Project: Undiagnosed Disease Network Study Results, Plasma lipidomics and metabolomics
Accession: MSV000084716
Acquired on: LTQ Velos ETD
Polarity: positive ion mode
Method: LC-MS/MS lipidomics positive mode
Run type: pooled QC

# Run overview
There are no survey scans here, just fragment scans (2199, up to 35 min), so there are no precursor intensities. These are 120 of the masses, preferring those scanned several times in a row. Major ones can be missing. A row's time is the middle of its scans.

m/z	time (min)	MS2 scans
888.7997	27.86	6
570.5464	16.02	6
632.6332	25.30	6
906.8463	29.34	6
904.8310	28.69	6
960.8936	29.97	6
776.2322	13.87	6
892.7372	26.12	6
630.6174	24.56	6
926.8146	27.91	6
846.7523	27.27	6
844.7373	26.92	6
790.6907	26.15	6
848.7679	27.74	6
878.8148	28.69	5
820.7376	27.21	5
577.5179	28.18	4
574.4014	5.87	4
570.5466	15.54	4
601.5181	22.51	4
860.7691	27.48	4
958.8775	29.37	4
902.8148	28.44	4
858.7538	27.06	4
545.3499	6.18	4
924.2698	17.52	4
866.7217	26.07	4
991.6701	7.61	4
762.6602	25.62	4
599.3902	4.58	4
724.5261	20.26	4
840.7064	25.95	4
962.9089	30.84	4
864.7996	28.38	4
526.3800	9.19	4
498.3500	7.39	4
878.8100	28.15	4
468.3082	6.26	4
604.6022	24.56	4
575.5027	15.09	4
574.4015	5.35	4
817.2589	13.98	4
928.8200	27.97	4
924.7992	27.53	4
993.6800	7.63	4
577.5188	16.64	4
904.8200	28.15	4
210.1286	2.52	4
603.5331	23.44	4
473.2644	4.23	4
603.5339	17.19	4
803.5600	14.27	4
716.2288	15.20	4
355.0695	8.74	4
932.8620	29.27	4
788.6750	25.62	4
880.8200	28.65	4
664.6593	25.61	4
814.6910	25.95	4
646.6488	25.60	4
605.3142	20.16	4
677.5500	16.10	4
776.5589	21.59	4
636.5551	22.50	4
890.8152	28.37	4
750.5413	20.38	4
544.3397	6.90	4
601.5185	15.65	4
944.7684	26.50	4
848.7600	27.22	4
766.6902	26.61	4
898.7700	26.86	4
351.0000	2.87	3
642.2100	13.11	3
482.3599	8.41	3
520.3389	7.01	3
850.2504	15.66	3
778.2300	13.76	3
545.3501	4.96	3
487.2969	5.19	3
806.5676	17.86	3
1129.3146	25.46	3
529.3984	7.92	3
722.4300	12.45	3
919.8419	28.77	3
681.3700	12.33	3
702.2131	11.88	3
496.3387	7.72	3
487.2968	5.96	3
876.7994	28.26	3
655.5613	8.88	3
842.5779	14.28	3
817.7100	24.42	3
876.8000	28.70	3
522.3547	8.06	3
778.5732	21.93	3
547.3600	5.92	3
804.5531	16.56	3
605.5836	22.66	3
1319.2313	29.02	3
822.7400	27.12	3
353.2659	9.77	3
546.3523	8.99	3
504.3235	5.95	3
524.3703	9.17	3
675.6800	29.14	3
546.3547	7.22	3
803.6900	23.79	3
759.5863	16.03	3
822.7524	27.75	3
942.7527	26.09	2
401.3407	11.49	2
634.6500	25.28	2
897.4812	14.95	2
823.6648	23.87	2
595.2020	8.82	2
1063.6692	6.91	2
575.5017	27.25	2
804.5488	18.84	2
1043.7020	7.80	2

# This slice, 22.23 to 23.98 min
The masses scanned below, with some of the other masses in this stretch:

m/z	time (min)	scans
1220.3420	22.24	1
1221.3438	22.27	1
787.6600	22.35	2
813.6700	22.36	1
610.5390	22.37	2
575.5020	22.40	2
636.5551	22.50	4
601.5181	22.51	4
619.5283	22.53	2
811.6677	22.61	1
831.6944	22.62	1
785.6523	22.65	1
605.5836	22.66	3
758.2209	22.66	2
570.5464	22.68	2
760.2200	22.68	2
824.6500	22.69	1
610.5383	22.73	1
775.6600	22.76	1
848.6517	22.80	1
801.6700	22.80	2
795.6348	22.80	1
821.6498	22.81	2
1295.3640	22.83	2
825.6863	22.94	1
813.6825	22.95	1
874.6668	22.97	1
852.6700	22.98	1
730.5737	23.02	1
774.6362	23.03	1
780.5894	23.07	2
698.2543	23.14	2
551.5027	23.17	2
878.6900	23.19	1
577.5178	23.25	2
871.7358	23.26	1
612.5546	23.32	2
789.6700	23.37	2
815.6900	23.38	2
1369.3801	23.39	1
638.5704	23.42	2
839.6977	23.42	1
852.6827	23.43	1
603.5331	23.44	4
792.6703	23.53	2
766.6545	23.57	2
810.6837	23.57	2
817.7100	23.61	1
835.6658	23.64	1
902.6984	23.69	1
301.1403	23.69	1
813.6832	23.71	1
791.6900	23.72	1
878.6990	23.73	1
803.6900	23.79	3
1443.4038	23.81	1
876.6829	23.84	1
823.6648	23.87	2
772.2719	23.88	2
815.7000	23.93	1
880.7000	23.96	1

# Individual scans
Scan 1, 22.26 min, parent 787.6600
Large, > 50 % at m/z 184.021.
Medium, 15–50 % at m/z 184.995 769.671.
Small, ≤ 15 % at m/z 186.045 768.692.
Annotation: Best ion formula, uncertain: C45H90N2O6P+. The selected precursor is its M+2 isotope peak.

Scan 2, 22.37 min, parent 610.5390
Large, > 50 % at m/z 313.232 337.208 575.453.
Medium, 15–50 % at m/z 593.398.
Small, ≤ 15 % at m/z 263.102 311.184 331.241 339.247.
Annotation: Ion formula C37H72NO5+; adduct and structure open. A better scan would help confirm this. Much of the strong signal is not assigned to this ion.

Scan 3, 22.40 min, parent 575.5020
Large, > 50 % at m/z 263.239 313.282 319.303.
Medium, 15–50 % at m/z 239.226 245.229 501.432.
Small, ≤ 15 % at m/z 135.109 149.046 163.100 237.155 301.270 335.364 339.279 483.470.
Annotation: Best ion formula, uncertain: C37H67O4+. Much of the strong signal is not assigned to this ion.

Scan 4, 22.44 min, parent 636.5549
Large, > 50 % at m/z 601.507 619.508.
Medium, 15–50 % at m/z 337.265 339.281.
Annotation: Ion formula C39H74NO5+; adduct and structure open. A better scan would help confirm this. Much of the strong signal is not assigned to this ion.

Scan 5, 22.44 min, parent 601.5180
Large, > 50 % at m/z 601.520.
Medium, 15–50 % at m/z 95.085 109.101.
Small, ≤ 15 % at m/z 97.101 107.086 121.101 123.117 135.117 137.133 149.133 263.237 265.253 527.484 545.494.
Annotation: Best ion formula, uncertain: C39H69O4+. Estimated probability 0.85.
Peak formulas, by exact mass: 601.520: C39H69O4+ precursor; 545.494: C36H65O3+ (loss of C3H4O); 527.484: C36H63O2+ (loss of C3H6O2); 265.253: C18H33O+; 263.237: C18H31O+; 149.133: C11H17+; 137.133: C10H17+; 135.117: C10H15+; 123.117: C9H15+; 121.101: C9H13+; 109.101: C8H13+; 107.086: C8H11+; 97.101: C7H13+; 95.085: C7H11+

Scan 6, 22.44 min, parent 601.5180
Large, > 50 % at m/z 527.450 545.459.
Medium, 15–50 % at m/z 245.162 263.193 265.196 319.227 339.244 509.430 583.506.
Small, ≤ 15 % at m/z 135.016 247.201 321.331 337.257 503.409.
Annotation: Best ion formula, uncertain: C39H69O4+.

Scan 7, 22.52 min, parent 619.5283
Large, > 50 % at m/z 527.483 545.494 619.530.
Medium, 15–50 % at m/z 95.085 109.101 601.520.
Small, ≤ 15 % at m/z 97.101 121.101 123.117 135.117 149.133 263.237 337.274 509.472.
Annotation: C39H71O5+; most likely C39H70O5 as [M+H]+. No structure assigned. Estimated probability 0.85.
Peak formulas, by exact mass: 619.530: C39H71O5+ precursor; 601.520: C39H69O4+ (loss of H2O); 545.494: C36H65O3+ (loss of C3H6O2); 527.483: C36H63O2+ (loss of C3H8O3); 509.472: C36H61O+; 337.274: C21H37O3+; 263.237: C18H31O+; 149.133: C11H17+; 135.117: C10H15+; 123.117: C9H15+; 121.101: C9H13+; 109.101: C8H13+; 97.101: C7H13+; 95.085: C7H11+

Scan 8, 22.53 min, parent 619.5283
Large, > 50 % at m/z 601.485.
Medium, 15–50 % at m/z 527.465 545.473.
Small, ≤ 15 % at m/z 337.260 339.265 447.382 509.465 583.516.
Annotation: Ion formula C39H71O5+; adduct and structure open. A better scan would help confirm this. Much of the strong signal is not assigned to this ion.

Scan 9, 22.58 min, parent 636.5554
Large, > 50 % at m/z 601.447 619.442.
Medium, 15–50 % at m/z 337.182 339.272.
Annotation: Comes out with scan 7, and the two masses fit one molecule, C39H70O5, as [M+H]+ there and [M+NH4]+ here. So this ion is probably C39H74NO5+.

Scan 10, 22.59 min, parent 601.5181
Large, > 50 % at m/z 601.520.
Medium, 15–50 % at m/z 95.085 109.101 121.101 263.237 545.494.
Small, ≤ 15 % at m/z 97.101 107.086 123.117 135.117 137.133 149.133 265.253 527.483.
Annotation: Best ion formula, uncertain: C39H69O4+. Estimated probability 0.85.
Peak formulas, by exact mass: 601.520: C39H69O4+ precursor; 545.494: C36H65O3+ (loss of C3H4O); 527.483: C36H63O2+ (loss of C3H6O2); 265.253: C18H33O+; 263.237: C18H31O+; 149.133: C11H17+; 137.133: C10H17+; 135.117: C10H15+; 123.117: C9H15+; 121.101: C9H13+; 109.101: C8H13+; 107.086: C8H11+; 97.101: C7H13+; 95.085: C7H11+

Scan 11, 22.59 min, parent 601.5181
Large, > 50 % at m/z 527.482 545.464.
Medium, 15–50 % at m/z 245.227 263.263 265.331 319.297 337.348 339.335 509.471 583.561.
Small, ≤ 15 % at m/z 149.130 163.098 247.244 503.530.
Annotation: Best ion formula, uncertain: C39H69O4+.

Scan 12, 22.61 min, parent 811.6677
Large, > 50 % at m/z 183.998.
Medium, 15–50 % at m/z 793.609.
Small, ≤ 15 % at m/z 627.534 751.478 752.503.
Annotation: Best ion formula, uncertain: C47H92N2O6P+. A better scan would help confirm this. Much of the strong signal is not assigned to this ion.

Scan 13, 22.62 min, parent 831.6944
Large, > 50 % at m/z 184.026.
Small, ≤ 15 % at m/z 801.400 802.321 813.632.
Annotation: Best ion formula, uncertain: C47H96N2O7P+. A better scan would help confirm this.

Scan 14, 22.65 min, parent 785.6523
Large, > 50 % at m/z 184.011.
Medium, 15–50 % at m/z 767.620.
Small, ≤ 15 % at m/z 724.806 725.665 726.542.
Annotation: Best ion formula, uncertain: C45H90N2O6P+.

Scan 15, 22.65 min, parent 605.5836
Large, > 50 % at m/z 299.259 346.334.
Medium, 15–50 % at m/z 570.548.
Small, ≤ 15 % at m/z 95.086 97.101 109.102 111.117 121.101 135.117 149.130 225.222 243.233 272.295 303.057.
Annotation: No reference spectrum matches. No formula scored well. Precursor loses H2O + NH3 to 570.548. Low-mass fragments fit 109.102 C8H13+, 95.086 C7H11+.

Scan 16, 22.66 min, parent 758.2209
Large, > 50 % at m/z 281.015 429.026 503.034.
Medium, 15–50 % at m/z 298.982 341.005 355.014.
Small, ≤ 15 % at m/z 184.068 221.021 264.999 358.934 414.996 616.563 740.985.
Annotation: Likely siloxane background ion. A better scan would help confirm this. Estimated probability 0.93.

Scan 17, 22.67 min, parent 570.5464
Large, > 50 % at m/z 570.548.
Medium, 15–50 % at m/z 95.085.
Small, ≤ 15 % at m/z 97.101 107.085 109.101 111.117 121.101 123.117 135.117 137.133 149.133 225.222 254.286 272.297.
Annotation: Best ion formula, uncertain: C35H72NO4+. A better scan would help confirm this. Estimated probability 0.76.
Peak formulas, by exact mass: 570.548: C35H72NO4+ precursor; 225.222: C15H29O+; 149.133: C11H17+; 137.133: C10H17+; 135.117: C10H15+; 123.117: C9H15+; 121.101: C9H13+; 111.117: C8H15+; 109.101: C8H13+; 107.085: C8H11+; 97.101: C7H13+; 95.085: C7H11+

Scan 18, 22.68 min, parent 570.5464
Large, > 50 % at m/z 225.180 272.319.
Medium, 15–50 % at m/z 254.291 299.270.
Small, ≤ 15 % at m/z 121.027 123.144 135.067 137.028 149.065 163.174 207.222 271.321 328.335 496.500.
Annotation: Best ion formula, uncertain: C35H72NO4+. A better scan would help confirm this. Much of the strong signal is not assigned to this ion.

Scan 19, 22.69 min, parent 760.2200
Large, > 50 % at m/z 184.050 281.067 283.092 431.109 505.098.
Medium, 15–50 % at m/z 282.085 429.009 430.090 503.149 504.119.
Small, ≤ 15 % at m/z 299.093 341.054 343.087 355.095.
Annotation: Likely siloxane background ion. A better scan would help confirm this. Estimated probability 0.93.

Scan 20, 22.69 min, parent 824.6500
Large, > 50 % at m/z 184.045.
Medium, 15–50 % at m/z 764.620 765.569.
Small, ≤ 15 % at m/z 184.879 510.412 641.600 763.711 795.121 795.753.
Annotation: Best ion formula, uncertain: C48H91NO7P+. A better scan would help confirm this.

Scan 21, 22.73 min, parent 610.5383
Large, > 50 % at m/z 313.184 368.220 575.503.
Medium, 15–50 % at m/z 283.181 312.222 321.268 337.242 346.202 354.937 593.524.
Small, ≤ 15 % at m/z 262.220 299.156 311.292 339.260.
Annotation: Best ion formula, uncertain: C37H72NO5+.

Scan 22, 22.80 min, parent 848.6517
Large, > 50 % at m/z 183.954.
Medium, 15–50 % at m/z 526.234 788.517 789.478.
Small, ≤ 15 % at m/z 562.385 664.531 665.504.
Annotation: Best ion formula, uncertain: C50H91NO7P+. A better scan would help confirm this.

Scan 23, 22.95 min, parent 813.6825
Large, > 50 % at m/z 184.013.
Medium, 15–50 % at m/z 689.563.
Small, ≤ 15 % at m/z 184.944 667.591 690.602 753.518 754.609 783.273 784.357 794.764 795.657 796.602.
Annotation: Likely the lipid SM 42:2;O2 (C47H93N2O6P, [M+H]+). A better scan would help confirm this. Estimated probability 0.83.
Peak formulas, by exact mass: 754.609: C44H85NO6P+ (loss of C3H9N); 689.563: C38H78N2O6P+ (loss of C9H16)

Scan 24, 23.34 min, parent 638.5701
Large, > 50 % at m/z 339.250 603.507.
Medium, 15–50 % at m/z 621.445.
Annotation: Ion formula C39H76NO5+; adduct and structure open. A better scan would help confirm this. Much of the strong signal is not assigned to this ion.

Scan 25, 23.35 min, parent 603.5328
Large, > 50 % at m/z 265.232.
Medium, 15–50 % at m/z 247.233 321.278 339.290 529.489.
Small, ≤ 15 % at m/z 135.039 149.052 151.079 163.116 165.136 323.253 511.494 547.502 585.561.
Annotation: Best ion formula, uncertain: C39H71O4+. Much of the strong signal is not assigned to this ion.

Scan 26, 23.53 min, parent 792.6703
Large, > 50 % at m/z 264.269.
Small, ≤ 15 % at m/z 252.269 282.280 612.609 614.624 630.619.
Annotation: Likely the lipid HexCer 42:2;O2 (C48H91NO8, [M+H-H2O]+). Estimated probability 0.82.
Peak formulas, by exact mass: 614.624: C42H80NO+ (loss of C6H10O6); 282.280: C18H36NO+; 264.269: C18H34N+; 252.269: C17H34N+

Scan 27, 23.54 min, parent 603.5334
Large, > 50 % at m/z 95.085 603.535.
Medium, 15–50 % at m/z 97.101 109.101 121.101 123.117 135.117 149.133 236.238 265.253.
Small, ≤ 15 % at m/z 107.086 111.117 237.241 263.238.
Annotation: C39H71O4+; most likely C39H72O5 as [M+H-H2O]+. No structure assigned. Estimated probability 0.87. Class: Glycerolipids.
Peak formulas, by exact mass: 603.535: C39H71O4+ precursor; 265.253: C18H33O+; 263.238: C18H31O+; 149.133: C11H17+; 135.117: C10H15+; 123.117: C9H15+; 121.101: C9H13+; 111.117: C8H15+; 109.101: C8H13+; 107.086: C8H11+; 97.101: C7H13+; 95.085: C7H11+

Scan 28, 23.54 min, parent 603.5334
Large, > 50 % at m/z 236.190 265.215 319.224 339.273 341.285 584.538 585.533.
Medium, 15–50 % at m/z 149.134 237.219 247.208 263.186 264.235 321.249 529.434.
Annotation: Ion formula C39H71O4+; adduct and structure open. A better scan would help confirm this. Much of the strong signal is not assigned to this ion.

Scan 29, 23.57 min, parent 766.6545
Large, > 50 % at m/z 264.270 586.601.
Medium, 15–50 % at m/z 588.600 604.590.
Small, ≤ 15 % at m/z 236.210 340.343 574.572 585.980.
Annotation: Best ion formula, uncertain: C46H88NO7+.

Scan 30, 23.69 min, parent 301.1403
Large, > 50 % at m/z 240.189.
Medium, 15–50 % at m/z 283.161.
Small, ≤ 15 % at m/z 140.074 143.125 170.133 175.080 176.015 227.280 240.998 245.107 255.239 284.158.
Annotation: Ion formula C16H22NaO4+; adduct and structure open. Another ion of the same compound would help confirm this. Much of the strong signal is not assigned to this ion.

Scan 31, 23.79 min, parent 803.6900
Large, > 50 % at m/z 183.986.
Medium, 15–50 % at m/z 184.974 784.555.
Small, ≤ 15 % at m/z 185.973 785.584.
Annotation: Best ion formula, uncertain: C46H94N2O6P+. The selected precursor is its M+2 isotope peak.

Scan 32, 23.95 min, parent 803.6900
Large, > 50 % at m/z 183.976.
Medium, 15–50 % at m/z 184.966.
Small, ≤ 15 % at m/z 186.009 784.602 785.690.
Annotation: Best ion formula, uncertain: C46H94N2O6P+. The selected precursor is its M+2 isotope peak.

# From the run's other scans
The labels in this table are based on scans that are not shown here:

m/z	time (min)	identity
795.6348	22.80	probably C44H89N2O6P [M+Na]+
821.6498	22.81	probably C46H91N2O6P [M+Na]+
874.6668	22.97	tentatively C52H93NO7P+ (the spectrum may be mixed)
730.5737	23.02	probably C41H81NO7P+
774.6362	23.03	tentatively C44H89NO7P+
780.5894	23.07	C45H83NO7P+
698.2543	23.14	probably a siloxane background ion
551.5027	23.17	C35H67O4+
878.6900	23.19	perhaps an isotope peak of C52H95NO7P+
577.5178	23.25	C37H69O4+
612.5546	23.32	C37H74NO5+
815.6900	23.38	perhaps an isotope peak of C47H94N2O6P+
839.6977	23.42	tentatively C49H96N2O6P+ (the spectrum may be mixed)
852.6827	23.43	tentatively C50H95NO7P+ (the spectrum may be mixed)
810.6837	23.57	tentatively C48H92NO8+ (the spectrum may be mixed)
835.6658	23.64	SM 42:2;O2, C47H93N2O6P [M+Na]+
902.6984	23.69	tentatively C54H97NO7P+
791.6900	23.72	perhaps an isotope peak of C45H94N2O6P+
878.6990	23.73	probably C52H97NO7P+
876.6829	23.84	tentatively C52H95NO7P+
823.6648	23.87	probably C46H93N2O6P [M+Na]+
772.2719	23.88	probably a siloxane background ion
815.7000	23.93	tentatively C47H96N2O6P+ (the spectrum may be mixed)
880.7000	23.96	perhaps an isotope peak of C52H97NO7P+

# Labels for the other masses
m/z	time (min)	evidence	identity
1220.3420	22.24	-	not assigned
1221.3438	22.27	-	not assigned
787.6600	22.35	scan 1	perhaps an isotope peak of C45H90N2O6P+
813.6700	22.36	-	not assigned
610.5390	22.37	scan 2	probably C37H72NO5+ (the spectrum may be mixed)
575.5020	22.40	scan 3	tentatively C37H67O4+ (the spectrum may be mixed)
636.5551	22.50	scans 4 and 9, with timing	probably [M+NH4]+ of the molecule that gives 619.5283 (C39H70O5)
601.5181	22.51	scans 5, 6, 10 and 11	tentatively C39H69O4+
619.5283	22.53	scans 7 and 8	probably C39H70O5 [M+H]+
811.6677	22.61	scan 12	tentatively C47H92N2O6P+ (the spectrum may be mixed)
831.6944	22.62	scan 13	tentatively C47H96N2O7P+
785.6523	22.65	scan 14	tentatively C45H90N2O6P+
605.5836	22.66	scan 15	not assigned
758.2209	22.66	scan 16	probably a siloxane background ion
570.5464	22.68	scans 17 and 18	tentatively C35H72NO4+
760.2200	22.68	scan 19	probably a siloxane background ion
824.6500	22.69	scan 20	tentatively C48H91NO7P+
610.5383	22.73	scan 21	tentatively C37H72NO5+
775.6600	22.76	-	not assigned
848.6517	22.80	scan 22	tentatively C50H91NO7P+
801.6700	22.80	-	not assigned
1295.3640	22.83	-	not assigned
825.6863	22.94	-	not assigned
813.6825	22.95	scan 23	likely SM 42:2;O2, C47H93N2O6P [M+H]+
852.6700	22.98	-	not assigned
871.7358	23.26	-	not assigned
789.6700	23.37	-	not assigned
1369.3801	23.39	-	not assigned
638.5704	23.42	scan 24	probably C39H76NO5+ (the spectrum may be mixed)
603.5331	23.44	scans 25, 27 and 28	probably C39H72O5 [M+H-H2O]+
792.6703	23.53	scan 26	likely HexCer 42:2;O2, C48H91NO8 [M+H-H2O]+
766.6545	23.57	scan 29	tentatively C46H88NO7+
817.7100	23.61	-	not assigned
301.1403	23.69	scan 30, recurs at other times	probably C16H22NaO4+ (the spectrum may be mixed) (perhaps background, or a peak's tail)
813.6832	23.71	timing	probably [M+H]+ of the molecule that gives 835.6658 (SM 42:2;O2)
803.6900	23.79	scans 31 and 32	perhaps an isotope peak of C46H94N2O6P+
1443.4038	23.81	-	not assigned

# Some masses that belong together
- At 22.53 min, 2 masses probably come from one molecule, C39H70O5: 619.5283 [M+H]+ and 636.5551 [M+NH4]+.
- At 23.64 min, 2 masses probably come from one molecule, SM 42:2;O2 (C47H93N2O6P): 835.6658 [M+Na]+ and 813.6832 [M+H]+.